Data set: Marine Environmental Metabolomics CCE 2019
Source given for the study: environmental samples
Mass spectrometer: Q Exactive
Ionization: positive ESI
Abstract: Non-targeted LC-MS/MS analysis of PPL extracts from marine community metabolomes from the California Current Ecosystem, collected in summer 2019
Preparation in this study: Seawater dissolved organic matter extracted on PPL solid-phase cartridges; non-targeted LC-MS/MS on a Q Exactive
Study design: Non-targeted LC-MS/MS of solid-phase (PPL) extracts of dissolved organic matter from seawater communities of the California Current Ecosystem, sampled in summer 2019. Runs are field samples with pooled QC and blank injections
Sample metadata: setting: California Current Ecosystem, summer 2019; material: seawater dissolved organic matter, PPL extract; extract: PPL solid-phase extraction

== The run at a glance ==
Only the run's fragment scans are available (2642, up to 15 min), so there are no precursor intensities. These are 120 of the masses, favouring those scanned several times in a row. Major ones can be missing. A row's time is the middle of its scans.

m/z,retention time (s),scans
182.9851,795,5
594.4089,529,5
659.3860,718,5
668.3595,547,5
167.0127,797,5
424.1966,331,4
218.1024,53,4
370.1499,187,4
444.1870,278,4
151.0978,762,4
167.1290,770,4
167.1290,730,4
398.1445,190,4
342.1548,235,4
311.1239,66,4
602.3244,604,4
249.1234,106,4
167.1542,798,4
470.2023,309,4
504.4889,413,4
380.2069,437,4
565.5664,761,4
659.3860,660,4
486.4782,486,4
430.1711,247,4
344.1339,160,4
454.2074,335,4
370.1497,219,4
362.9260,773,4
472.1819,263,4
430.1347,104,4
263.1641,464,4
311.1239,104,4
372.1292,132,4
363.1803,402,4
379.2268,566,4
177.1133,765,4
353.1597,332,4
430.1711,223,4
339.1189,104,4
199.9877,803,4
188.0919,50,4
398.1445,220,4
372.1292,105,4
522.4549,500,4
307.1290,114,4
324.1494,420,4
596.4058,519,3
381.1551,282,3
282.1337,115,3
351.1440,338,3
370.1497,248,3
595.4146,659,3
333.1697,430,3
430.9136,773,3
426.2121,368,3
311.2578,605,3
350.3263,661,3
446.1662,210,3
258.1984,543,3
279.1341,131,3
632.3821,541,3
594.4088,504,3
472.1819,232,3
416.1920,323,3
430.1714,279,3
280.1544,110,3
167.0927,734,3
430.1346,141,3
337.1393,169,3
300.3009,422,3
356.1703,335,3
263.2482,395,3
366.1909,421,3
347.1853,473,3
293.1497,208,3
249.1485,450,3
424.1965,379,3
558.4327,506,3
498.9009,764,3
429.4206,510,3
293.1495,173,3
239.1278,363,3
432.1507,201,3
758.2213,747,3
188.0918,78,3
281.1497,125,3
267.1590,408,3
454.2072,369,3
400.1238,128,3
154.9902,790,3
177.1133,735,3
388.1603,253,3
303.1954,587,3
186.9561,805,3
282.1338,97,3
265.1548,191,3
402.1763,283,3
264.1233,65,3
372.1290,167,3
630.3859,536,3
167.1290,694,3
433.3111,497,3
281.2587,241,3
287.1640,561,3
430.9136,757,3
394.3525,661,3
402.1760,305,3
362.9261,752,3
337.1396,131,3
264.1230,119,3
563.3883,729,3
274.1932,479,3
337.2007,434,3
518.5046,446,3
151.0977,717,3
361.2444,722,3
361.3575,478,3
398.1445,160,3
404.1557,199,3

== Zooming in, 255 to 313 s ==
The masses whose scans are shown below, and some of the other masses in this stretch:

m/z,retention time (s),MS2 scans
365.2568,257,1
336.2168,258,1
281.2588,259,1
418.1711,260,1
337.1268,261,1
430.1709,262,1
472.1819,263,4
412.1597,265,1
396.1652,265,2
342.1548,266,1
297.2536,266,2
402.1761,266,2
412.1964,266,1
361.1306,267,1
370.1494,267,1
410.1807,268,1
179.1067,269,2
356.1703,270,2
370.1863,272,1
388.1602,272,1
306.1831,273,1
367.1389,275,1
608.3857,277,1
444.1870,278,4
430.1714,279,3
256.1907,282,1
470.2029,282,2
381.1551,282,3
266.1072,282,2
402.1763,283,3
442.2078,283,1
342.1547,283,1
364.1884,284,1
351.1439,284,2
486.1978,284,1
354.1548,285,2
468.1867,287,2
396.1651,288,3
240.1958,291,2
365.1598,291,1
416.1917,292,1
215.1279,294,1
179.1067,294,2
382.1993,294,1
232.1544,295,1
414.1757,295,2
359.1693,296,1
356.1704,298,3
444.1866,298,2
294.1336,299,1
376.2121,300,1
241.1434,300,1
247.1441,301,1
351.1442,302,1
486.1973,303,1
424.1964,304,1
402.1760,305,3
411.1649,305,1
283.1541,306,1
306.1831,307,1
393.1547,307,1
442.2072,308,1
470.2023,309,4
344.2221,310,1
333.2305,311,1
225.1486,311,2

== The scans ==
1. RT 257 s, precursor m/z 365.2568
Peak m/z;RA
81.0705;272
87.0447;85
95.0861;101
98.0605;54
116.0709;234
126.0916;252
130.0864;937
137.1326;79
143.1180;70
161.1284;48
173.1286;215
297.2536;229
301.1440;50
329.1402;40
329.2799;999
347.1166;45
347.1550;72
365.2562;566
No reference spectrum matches. No confident formula. Precursor loses HCl to 329.2799. Low-mass fragments fit 173.1286 C8H17N2O2+, 143.1180 C7H15N2O+, 137.1326 C10H17+, 130.0864 C6H12NO2+, 126.0916 C7H12NO+, 116.0709 C5H10NO2+, 98.0605 C5H8NO+, 95.0861 C7H11+, 87.0447 C4H7O2+, 81.0705 C6H9+.

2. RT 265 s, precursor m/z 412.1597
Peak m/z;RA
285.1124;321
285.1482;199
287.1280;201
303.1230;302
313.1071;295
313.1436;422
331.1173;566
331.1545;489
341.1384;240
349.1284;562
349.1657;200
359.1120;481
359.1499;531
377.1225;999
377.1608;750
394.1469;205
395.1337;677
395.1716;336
Ion C19H26NO9+, likely [M+NH4]+ of C19H22O9; structure open.

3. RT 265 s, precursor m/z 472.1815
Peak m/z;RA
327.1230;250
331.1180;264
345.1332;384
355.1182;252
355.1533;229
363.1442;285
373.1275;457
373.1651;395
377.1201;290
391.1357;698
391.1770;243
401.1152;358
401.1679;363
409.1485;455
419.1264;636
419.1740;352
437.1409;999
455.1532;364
The ion is C21H30NO11+.

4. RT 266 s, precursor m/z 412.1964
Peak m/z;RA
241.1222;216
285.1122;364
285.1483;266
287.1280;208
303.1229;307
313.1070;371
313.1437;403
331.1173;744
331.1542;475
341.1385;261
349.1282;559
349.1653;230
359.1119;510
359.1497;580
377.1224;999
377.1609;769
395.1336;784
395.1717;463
Ion C20H30NO8+, likely [M+NH4]+ of C20H26O8; structure open.
Assigned peaks: 395.1717 C20H27O8+ (NH3 lost); 377.1609 C20H25O7+ (H2O + NH3 lost); 359.1497 C20H23O6+ (2 H2O + NH3 lost); 349.1653 C19H25O6+ (CH5NO2 lost); 349.1282 C18H21O7+; 341.1385 C20H21O5+; 331.1542 C19H23O5+; 313.1437 C19H21O4+; 313.1070 C18H17O5+; 303.1229 C17H19O5+; 287.1280 C17H19O4+; 285.1122 C17H17O4+

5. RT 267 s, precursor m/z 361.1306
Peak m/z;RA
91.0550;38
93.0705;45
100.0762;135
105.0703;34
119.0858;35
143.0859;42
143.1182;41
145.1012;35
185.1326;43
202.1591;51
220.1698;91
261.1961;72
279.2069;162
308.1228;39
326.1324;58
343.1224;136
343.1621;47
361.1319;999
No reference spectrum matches. No confident formula. Low-mass fragments fit 145.1012 C11H13+, 143.1182 C7H15N2O+, 143.0859 C11H11+, 119.0858 C9H11+, 105.0703 C8H9+, 100.0762 C5H10NO+, 93.0705 C7H9+, 91.0550 C7H7+. Often a marker: 91.0550 (benzyl or tropylium); isomers are possible.

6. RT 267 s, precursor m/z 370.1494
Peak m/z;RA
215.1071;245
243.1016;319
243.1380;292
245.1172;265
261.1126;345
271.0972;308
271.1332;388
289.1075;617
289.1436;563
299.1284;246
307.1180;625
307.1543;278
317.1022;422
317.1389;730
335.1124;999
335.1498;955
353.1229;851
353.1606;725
Ion C17H24NO8+, likely [M+NH4]+ of C17H20O8; structure open.
Assigned peaks: 353.1229 C17H21O8+ (NH3 lost); 335.1124 C17H19O7+ (H2O + NH3 lost); 317.1022 C17H17O6+ (2 H2O + NH3 lost); 307.1180 C16H19O6+ (CH5NO2 lost); 289.1075 C16H17O5+; 271.0972 C16H15O4+; 261.1126 C15H17O4+ (C2H7NO4 lost); 245.1172 C15H17O3+ (C2H7NO5 lost); 243.1380 C16H19O2+ (CH5NO6 lost); 243.1016 C15H15O3+; 215.1071 C14H15O2+ (C3H9NO6 lost)

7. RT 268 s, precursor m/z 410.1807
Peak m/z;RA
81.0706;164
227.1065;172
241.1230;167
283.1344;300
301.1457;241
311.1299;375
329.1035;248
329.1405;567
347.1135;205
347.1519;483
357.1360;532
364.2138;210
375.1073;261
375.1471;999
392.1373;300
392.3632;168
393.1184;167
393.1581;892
Ion C20H28NO8+, likely [M+NH4]+ of C20H24O8; structure open.

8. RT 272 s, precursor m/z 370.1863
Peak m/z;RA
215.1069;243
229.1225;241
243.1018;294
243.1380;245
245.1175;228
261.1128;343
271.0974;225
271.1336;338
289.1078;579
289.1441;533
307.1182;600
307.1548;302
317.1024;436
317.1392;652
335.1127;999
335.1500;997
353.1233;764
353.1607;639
Ion C18H28NO7+, likely [M+NH4]+ of C18H24O7; structure open.
Assigned peaks: 353.1607 C18H25O7+ (NH3 lost); 335.1500 C18H23O6+ (H2O + NH3 lost); 317.1392 C18H21O5+ (2 H2O + NH3 lost); 307.1548 C17H23O5+ (CH5NO2 lost); 307.1182 C16H19O6+; 289.1441 C17H21O4+; 289.1078 C16H17O5+; 271.1336 C17H19O3+; 271.0974 C16H15O4+; 261.1128 C15H17O4+; 245.1175 C15H17O3+; 243.1380 C16H19O2+; 243.1018 C15H15O3+; 229.1225 C15H17O2+

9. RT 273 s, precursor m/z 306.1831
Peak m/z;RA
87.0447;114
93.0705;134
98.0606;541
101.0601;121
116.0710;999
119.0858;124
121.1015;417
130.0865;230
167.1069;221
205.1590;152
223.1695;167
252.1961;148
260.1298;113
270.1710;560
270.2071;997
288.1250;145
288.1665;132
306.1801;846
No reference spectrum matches. No confident formula. Precursor loses HCl to 270.2071. Low-mass fragments fit 130.0865 C6H12NO2+, 119.0858 C9H11+, 116.0710 C5H10NO2+, 101.0601 C5H9O2+, 98.0606 C5H8NO+, 93.0705 C7H9+, 87.0447 C4H7O2+.

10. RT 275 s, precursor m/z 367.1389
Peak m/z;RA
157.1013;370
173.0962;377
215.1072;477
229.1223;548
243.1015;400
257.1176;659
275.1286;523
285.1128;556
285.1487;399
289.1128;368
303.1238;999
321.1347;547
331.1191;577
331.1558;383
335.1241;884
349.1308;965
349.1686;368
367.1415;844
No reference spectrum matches. No confident formula. Precursor loses 2 H2O to 331.1191, CH2O2 to 321.1347, CH2O2 + H2O to 303.1238. Low-mass fragments fit 157.1013 C12H13+.

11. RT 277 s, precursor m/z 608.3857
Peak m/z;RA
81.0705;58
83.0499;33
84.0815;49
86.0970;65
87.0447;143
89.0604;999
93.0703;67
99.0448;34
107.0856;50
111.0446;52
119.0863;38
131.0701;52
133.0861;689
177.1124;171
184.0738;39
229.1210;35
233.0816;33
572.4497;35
Likely HO-PEG13-OH, OCCOCCOCCOCCOCCOCCOCCOCCOCCOCCOCCOCCOCCO (C26H54O14, [M+NH4]+). Class: Organooxygen compounds.
Assigned peaks: 177.1124 C8H17O4+; 131.0701 C6H11O3+; 111.0446 C6H7O2+; 107.0856 C8H11+; 93.0703 C7H9+; 89.0604 C4H9O2+; 87.0447 C4H7O2+; 81.0705 C6H9+
Possible structures for C26H54O14 [M+NH4]+ (probability): HO-PEG13-OH, OCCOCCOCCOCCOCCOCCOCCOCCOCCOCCOCCOCCOCCO 0.80; not listed 0.20

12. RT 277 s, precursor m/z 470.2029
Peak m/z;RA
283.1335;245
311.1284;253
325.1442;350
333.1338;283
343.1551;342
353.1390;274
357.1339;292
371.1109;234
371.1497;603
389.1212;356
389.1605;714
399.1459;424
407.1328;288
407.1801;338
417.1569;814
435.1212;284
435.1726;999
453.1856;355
The ion is C22H32NO10+.
Assigned peaks: 417.1569 C22H25O8+ (2 H2O + NH3 lost); 407.1801 C17H29NO10+•; 399.1459 C22H23O7+; 389.1605 C21H25O7+; 371.1497 C21H23O6+; 357.1339 C20H21O6+; 353.1390 C21H21O5+; 343.1551 C20H23O5+; 333.1338 C18H21O6+ (C4H11NO4 lost); 325.1442 C20H21O4+; 311.1284 C19H19O4+

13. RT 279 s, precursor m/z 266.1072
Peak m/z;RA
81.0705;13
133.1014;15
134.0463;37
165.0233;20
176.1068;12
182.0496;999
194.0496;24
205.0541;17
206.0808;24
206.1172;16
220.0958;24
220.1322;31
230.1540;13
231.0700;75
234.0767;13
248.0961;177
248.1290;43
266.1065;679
Likely CSc1nc(NCC=C(C)CO)c2[nH]cnc2n1 (C11H15N5OS, [M+H]+). Class: Imidazopyrimidines.
Assigned peaks: 266.1065 C11H16N5OS+ precursor; 231.0700 C11H11N4S+ (H2O + NH3 lost); 182.0496 C6H8N5S+ (C5H8O lost)
Possible structures for C11H15N5OS [M+H]+ (probability): CSc1nc(NCC=C(C)CO)c2[nH]cnc2n1 0.79; not listed 0.21

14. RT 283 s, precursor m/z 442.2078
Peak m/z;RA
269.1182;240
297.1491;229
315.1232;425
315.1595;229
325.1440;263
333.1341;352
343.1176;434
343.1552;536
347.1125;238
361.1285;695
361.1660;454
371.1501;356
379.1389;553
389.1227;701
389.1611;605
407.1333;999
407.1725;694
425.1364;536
Ion C21H32NO9+, likely [M+NH4]+ of C21H28O9; structure open.
Assigned peaks: 407.1725 C21H27O8+ (H2O + NH3 lost); 389.1611 C21H25O7+ (2 H2O + NH3 lost); 379.1389 C19H23O8+; 371.1501 C21H23O6+; 361.1660 C20H25O6+; 361.1285 C19H21O7+; 347.1125 C18H19O7+; 343.1552 C20H23O5+; 343.1176 C19H19O6+; 333.1341 C18H21O6+; 325.1440 C20H21O4+; 315.1595 C19H23O4+; 315.1232 C18H19O5+; 297.1491 C19H21O3+

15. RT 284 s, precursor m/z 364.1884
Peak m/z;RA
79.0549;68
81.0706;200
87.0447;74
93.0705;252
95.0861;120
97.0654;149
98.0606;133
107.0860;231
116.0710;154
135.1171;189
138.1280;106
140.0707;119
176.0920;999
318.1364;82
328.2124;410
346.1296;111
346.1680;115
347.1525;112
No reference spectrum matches. No confident formula. Precursor loses HCl to 328.2124. Low-mass fragments fit 140.0707 C7H10NO2+, 138.1280 C9H16N+, 135.1171 C10H15+, 116.0710 C5H10NO2+, 107.0860 C8H11+, 98.0606 C5H8NO+, 97.0654 C6H9O+, 95.0861 C7H11+, 93.0705 C7H9+, 87.0447 C4H7O2+, 81.0706 C6H9+, 79.0549 C6H7+.

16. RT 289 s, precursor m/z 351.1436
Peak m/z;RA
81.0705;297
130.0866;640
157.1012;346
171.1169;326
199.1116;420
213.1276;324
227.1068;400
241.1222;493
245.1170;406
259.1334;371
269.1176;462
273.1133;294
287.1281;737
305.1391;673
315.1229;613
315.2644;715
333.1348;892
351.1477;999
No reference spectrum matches. No confident formula. Precursor loses H2O to 333.1348, 2 H2O to 315.1229, CH2O2 to 305.1391, CH2O2 + H2O to 287.1281. Low-mass fragments fit 171.1169 C13H15+, 157.1012 C12H13+, 130.0866 C6H12NO2+, 81.0705 C6H9+.

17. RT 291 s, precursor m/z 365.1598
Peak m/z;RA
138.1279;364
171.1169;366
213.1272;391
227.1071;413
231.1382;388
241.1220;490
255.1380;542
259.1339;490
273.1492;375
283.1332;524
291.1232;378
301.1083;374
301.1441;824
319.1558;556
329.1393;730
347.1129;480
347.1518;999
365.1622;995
Ion C19H25O7+, likely [M+H]+ of C19H24O7; structure open.
Assigned peaks: 365.1622 C19H25O7+ precursor; 329.1393 C19H21O5+ (2 H2O lost); 319.1558 C18H23O5+ (CH2O2 lost); 301.1441 C18H21O4+ (CH2O2 + H2O lost); 301.1083 C17H17O5+; 291.1232 C16H19O5+ (C3H6O2 lost); 283.1332 C18H19O3+; 273.1492 C17H21O3+ (C2H4O4 lost); 259.1339 C16H19O3+ (C3H6O4 lost); 255.1380 C17H19O2+ (C2H6O5 lost); 231.1382 C15H19O2+ (C4H6O5 lost); 227.1071 C15H15O2+ (C4H10O5 lost); 213.1272 C15H17O+ (C4H8O6 lost); 171.1169 C13H15+ (C6H10O7 lost)

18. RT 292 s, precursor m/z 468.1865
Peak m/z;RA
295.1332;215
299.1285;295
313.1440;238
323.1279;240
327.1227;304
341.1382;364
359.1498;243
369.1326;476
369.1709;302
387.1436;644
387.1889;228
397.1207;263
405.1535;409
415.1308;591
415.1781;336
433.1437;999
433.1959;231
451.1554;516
Ion C22H30NO10+, likely [M+NH4]+ of C22H26O10; structure open.

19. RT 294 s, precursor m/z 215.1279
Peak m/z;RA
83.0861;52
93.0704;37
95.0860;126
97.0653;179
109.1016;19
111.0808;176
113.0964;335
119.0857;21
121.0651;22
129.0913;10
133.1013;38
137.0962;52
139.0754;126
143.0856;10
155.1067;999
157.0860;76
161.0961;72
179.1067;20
Tentatively 8,10-dioxoundecanoic acid, CC(=O)CC(=O)CCCCCCC(=O)O (C11H18O4, [M+H]+). Class: Keto acids and derivatives.
Assigned peaks: 161.0961 C11H13O+ (3 H2O lost); 157.0860 C8H13O3+ (C3H6O lost); 155.1067 C9H15O2+ (C2H4O2 lost); 139.0754 C8H11O2+ (C3H8O2 lost); 137.0962 C9H13O+ (C2H6O3 lost); 113.0964 C7H13O+ (C4H6O3 lost); 111.0808 C7H11O+ (C4H8O3 lost); 97.0653 C6H9O+ (C5H10O3 lost); 95.0860 C7H11+ (C4H8O4 lost); 83.0861 C6H11+ (C5H8O4 lost)
Possible structures for C11H18O4 [M+H]+ (probability): 8,10-dioxoundecanoic acid, CC(=O)CC(=O)CCCCCCC(=O)O 0.60; 6,8-dioxononyl acetate, CC(=O)CC(=O)CCCCCOC(C)=O 0.03; not listed 0.37

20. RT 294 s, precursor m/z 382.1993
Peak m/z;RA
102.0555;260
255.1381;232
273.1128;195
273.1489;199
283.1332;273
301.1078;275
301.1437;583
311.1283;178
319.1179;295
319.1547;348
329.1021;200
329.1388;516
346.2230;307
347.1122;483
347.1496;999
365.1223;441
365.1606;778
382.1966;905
Likely metal adduct ion.

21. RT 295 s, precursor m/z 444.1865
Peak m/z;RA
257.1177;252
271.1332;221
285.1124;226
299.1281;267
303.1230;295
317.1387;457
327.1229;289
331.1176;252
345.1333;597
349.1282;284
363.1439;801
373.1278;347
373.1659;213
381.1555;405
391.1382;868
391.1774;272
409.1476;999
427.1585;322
Ion C20H30NO10+, likely [M+NH4]+ of C20H26O10; structure open.
Assigned peaks: 381.1555 C19H25O8+ (CH5NO2 lost); 363.1439 C19H23O7+; 349.1282 C18H21O7+; 345.1333 C19H21O6+; 331.1176 C18H19O6+; 327.1229 C19H19O5+; 317.1387 C18H21O5+; 303.1230 C17H19O5+; 299.1281 C18H19O4+; 285.1124 C17H17O4+; 271.1332 C17H19O3+

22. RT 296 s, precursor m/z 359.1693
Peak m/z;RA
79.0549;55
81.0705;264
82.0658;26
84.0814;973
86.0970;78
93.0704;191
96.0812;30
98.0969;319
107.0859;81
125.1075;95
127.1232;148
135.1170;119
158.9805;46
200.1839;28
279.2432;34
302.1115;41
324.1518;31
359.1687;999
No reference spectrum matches. No confident formula. Low-mass fragments fit 135.1170 C10H15+, 127.1232 C7H15N2+, 125.1075 C7H13N2+, 107.0859 C8H11+, 98.0969 C6H12N+, 93.0704 C7H9+, 86.0970 C5H12N+, 84.0814 C5H10N+, 81.0705 C6H9+, 79.0549 C6H7+. Often a marker: 84.0814 (lysine or pipecolate immonium); isomers are possible.

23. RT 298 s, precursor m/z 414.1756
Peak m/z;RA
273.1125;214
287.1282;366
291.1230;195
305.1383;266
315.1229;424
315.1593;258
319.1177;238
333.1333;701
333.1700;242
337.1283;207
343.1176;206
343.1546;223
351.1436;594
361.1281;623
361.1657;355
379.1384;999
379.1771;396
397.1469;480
Ion C19H28NO9+, likely [M+NH4]+ of C19H24O9; structure open.
Assigned peaks: 361.1281 C19H21O7+ (2 H2O + NH3 lost); 351.1436 C18H23O7+ (CH5NO2 lost); 343.1176 C19H19O6+; 337.1283 C17H21O7+ (C2H7NO2 lost); 333.1333 C18H21O6+; 319.1177 C17H19O6+; 315.1229 C18H19O5+; 305.1383 C17H21O5+ (C2H7NO4 lost); 291.1230 C16H19O5+ (C3H9NO4 lost); 287.1282 C17H19O4+; 273.1125 C16H17O4+

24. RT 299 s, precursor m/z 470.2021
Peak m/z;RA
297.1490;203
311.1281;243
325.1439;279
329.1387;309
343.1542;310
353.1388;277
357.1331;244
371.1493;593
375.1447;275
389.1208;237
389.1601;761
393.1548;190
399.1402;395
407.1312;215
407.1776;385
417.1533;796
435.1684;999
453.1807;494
Ion C22H32NO10+, likely [M+NH4]+ of C22H28O10; structure open.
Assigned peaks: 393.1548 C20H25O8+ (C2H7NO2 lost); 389.1601 C21H25O7+; 375.1447 C20H23O7+; 371.1493 C21H23O6+; 357.1331 C20H21O6+; 353.1388 C21H21O5+; 343.1542 C20H23O5+; 329.1387 C19H21O5+; 325.1439 C20H21O4+; 311.1281 C19H19O4+; 297.1490 C19H21O3+

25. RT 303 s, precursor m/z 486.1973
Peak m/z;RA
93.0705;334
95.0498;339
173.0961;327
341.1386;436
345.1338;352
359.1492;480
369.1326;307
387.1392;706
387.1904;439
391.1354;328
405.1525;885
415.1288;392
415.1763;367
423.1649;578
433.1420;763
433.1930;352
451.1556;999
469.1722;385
The ion is C22H32NO11+.
Assigned peaks: 469.1722 C22H29O11+ (NH3 lost); 423.1649 C21H27O9+ (CH5NO2 lost); 387.1904 C18H29NO8+•; 359.1492 C20H23O6+; 345.1338 C19H21O6+; 341.1386 C20H21O5+; 173.0961 C12H13O+; 95.0498 C6H7O+; 93.0705 C7H9+

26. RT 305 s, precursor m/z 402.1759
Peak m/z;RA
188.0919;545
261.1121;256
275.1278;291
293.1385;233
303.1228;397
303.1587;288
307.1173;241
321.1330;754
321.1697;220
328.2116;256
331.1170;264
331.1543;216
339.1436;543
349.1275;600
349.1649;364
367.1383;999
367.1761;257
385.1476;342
The ion is C18H28NO9+.

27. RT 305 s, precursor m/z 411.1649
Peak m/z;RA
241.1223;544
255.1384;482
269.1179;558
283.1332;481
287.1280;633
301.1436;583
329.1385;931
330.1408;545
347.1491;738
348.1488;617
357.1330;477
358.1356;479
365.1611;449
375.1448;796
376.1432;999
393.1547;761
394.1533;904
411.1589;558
The ion is C20H27O9+.
Assigned peaks: 393.1547 C20H25O8+ (H2O lost); 375.1448 C20H23O7+ (2 H2O lost); 365.1611 C19H25O7+ (CH2O2 lost); 347.1491 C19H23O6+ (CH2O2 + H2O lost); 329.1385 C19H21O5+; 301.1436 C18H21O4+ (C2H6O5 lost); 287.1280 C17H19O4+ (C3H8O5 lost); 283.1332 C18H19O3+; 269.1179 C17H17O3+; 255.1384 C17H19O2+ (C3H8O7 lost); 241.1223 C16H17O2+ (C4H10O7 lost)

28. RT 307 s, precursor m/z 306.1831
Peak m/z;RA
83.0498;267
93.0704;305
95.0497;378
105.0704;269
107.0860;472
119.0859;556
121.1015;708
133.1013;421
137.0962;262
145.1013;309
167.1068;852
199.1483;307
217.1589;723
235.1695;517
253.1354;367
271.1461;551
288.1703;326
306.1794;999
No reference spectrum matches. No confident formula. Precursor loses H2O + NH3 to 271.1461. Low-mass fragments fit 145.1013 C11H13+, 137.0962 C9H13O+, 119.0859 C9H11+, 107.0860 C8H11+, 105.0704 C8H9+, 95.0497 C6H7O+, 93.0704 C7H9+, 83.0498 C5H7O+.

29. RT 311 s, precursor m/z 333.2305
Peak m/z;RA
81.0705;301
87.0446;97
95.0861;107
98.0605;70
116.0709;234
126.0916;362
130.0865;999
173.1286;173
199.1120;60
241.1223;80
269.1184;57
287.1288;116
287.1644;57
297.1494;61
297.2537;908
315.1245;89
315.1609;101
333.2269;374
Tentative composition C18H34KN2O+. This ion alone may not settle the call. Some main peaks are unassigned, so the spectrum may be mixed.

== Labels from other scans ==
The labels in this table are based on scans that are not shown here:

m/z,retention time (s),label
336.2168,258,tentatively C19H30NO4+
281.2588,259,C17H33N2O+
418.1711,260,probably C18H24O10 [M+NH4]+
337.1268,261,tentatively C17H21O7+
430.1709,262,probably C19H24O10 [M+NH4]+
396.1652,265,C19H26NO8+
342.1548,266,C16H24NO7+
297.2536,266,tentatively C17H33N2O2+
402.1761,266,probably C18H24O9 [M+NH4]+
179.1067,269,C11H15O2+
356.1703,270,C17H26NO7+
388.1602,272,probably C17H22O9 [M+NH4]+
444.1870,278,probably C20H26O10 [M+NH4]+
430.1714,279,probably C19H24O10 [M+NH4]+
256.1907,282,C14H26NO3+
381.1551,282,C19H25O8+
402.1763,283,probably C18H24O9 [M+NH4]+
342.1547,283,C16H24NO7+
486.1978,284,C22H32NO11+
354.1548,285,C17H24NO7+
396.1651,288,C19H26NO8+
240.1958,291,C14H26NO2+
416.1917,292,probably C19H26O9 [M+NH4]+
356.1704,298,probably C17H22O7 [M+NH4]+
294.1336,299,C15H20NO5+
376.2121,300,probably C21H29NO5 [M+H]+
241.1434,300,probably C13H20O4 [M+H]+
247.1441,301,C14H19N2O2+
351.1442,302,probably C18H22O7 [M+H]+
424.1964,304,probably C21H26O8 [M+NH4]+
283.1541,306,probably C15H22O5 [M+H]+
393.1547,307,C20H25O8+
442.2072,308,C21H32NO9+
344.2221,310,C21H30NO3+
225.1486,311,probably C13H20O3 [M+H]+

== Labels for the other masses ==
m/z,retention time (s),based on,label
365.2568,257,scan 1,unknown
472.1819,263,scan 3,probably C21H30NO11+
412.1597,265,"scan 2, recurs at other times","probably C19H22O9 [M+NH4]+ (perhaps background, or a peak's tail)"
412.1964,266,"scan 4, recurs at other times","probably C20H26O8 [M+NH4]+ (perhaps background, or a peak's tail)"
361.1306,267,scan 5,unknown
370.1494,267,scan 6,probably C17H20O8 [M+NH4]+
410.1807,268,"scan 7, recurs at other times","probably C20H24O8 [M+NH4]+ (perhaps background, or a peak's tail)"
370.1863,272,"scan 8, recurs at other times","probably C18H24O7 [M+NH4]+ (perhaps background, or a peak's tail)"
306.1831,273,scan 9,unknown
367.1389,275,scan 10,unknown
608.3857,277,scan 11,"likely HO-PEG13-OH, C26H54O14 [M+NH4]+, usually a lab contaminant"
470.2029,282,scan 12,C22H32NO10+
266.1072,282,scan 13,"likely CSc1nc(NCC=C(C)CO)c2[nH]cnc2n1, C11H15N5OS [M+H]+"
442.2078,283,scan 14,probably C21H28O9 [M+NH4]+
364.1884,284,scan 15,unknown
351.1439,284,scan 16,unknown
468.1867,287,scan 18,probably C22H26O10 [M+NH4]+
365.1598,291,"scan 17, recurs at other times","probably C19H24O7 [M+H]+ (perhaps background, or a peak's tail)"
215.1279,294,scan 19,"tentatively 8,10-dioxoundecanoic acid, C11H18O4 [M+H]+"
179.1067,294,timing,"probably [M+H-2H2O]+ of the molecule that gives 215.1279 (tentatively 8,10-dioxoundecanoic acid)"
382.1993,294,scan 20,probably a metal adduct ion
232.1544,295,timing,"probably [M+NH4]+ of the molecule that gives 215.1279 (tentatively 8,10-dioxoundecanoic acid)"
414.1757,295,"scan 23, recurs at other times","probably C19H24O9 [M+NH4]+ (perhaps background, or a peak's tail)"
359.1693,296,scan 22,unknown
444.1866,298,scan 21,probably C20H26O10 [M+NH4]+
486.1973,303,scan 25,C22H32NO11+
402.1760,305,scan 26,probably C18H28NO9+
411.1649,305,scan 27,C20H27O9+
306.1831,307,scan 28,unknown
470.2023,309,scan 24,probably C22H28O10 [M+NH4]+
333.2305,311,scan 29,tentatively C18H34KN2O+ (the spectrum may be mixed)

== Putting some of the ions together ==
- At 294 s, 3 masses probably come from one molecule, tentatively 8,10-dioxoundecanoic acid (C11H18O4): 215.1279 [M+H]+, 232.1544 [M+NH4]+ and 179.1067 [M+H-2H2O]+.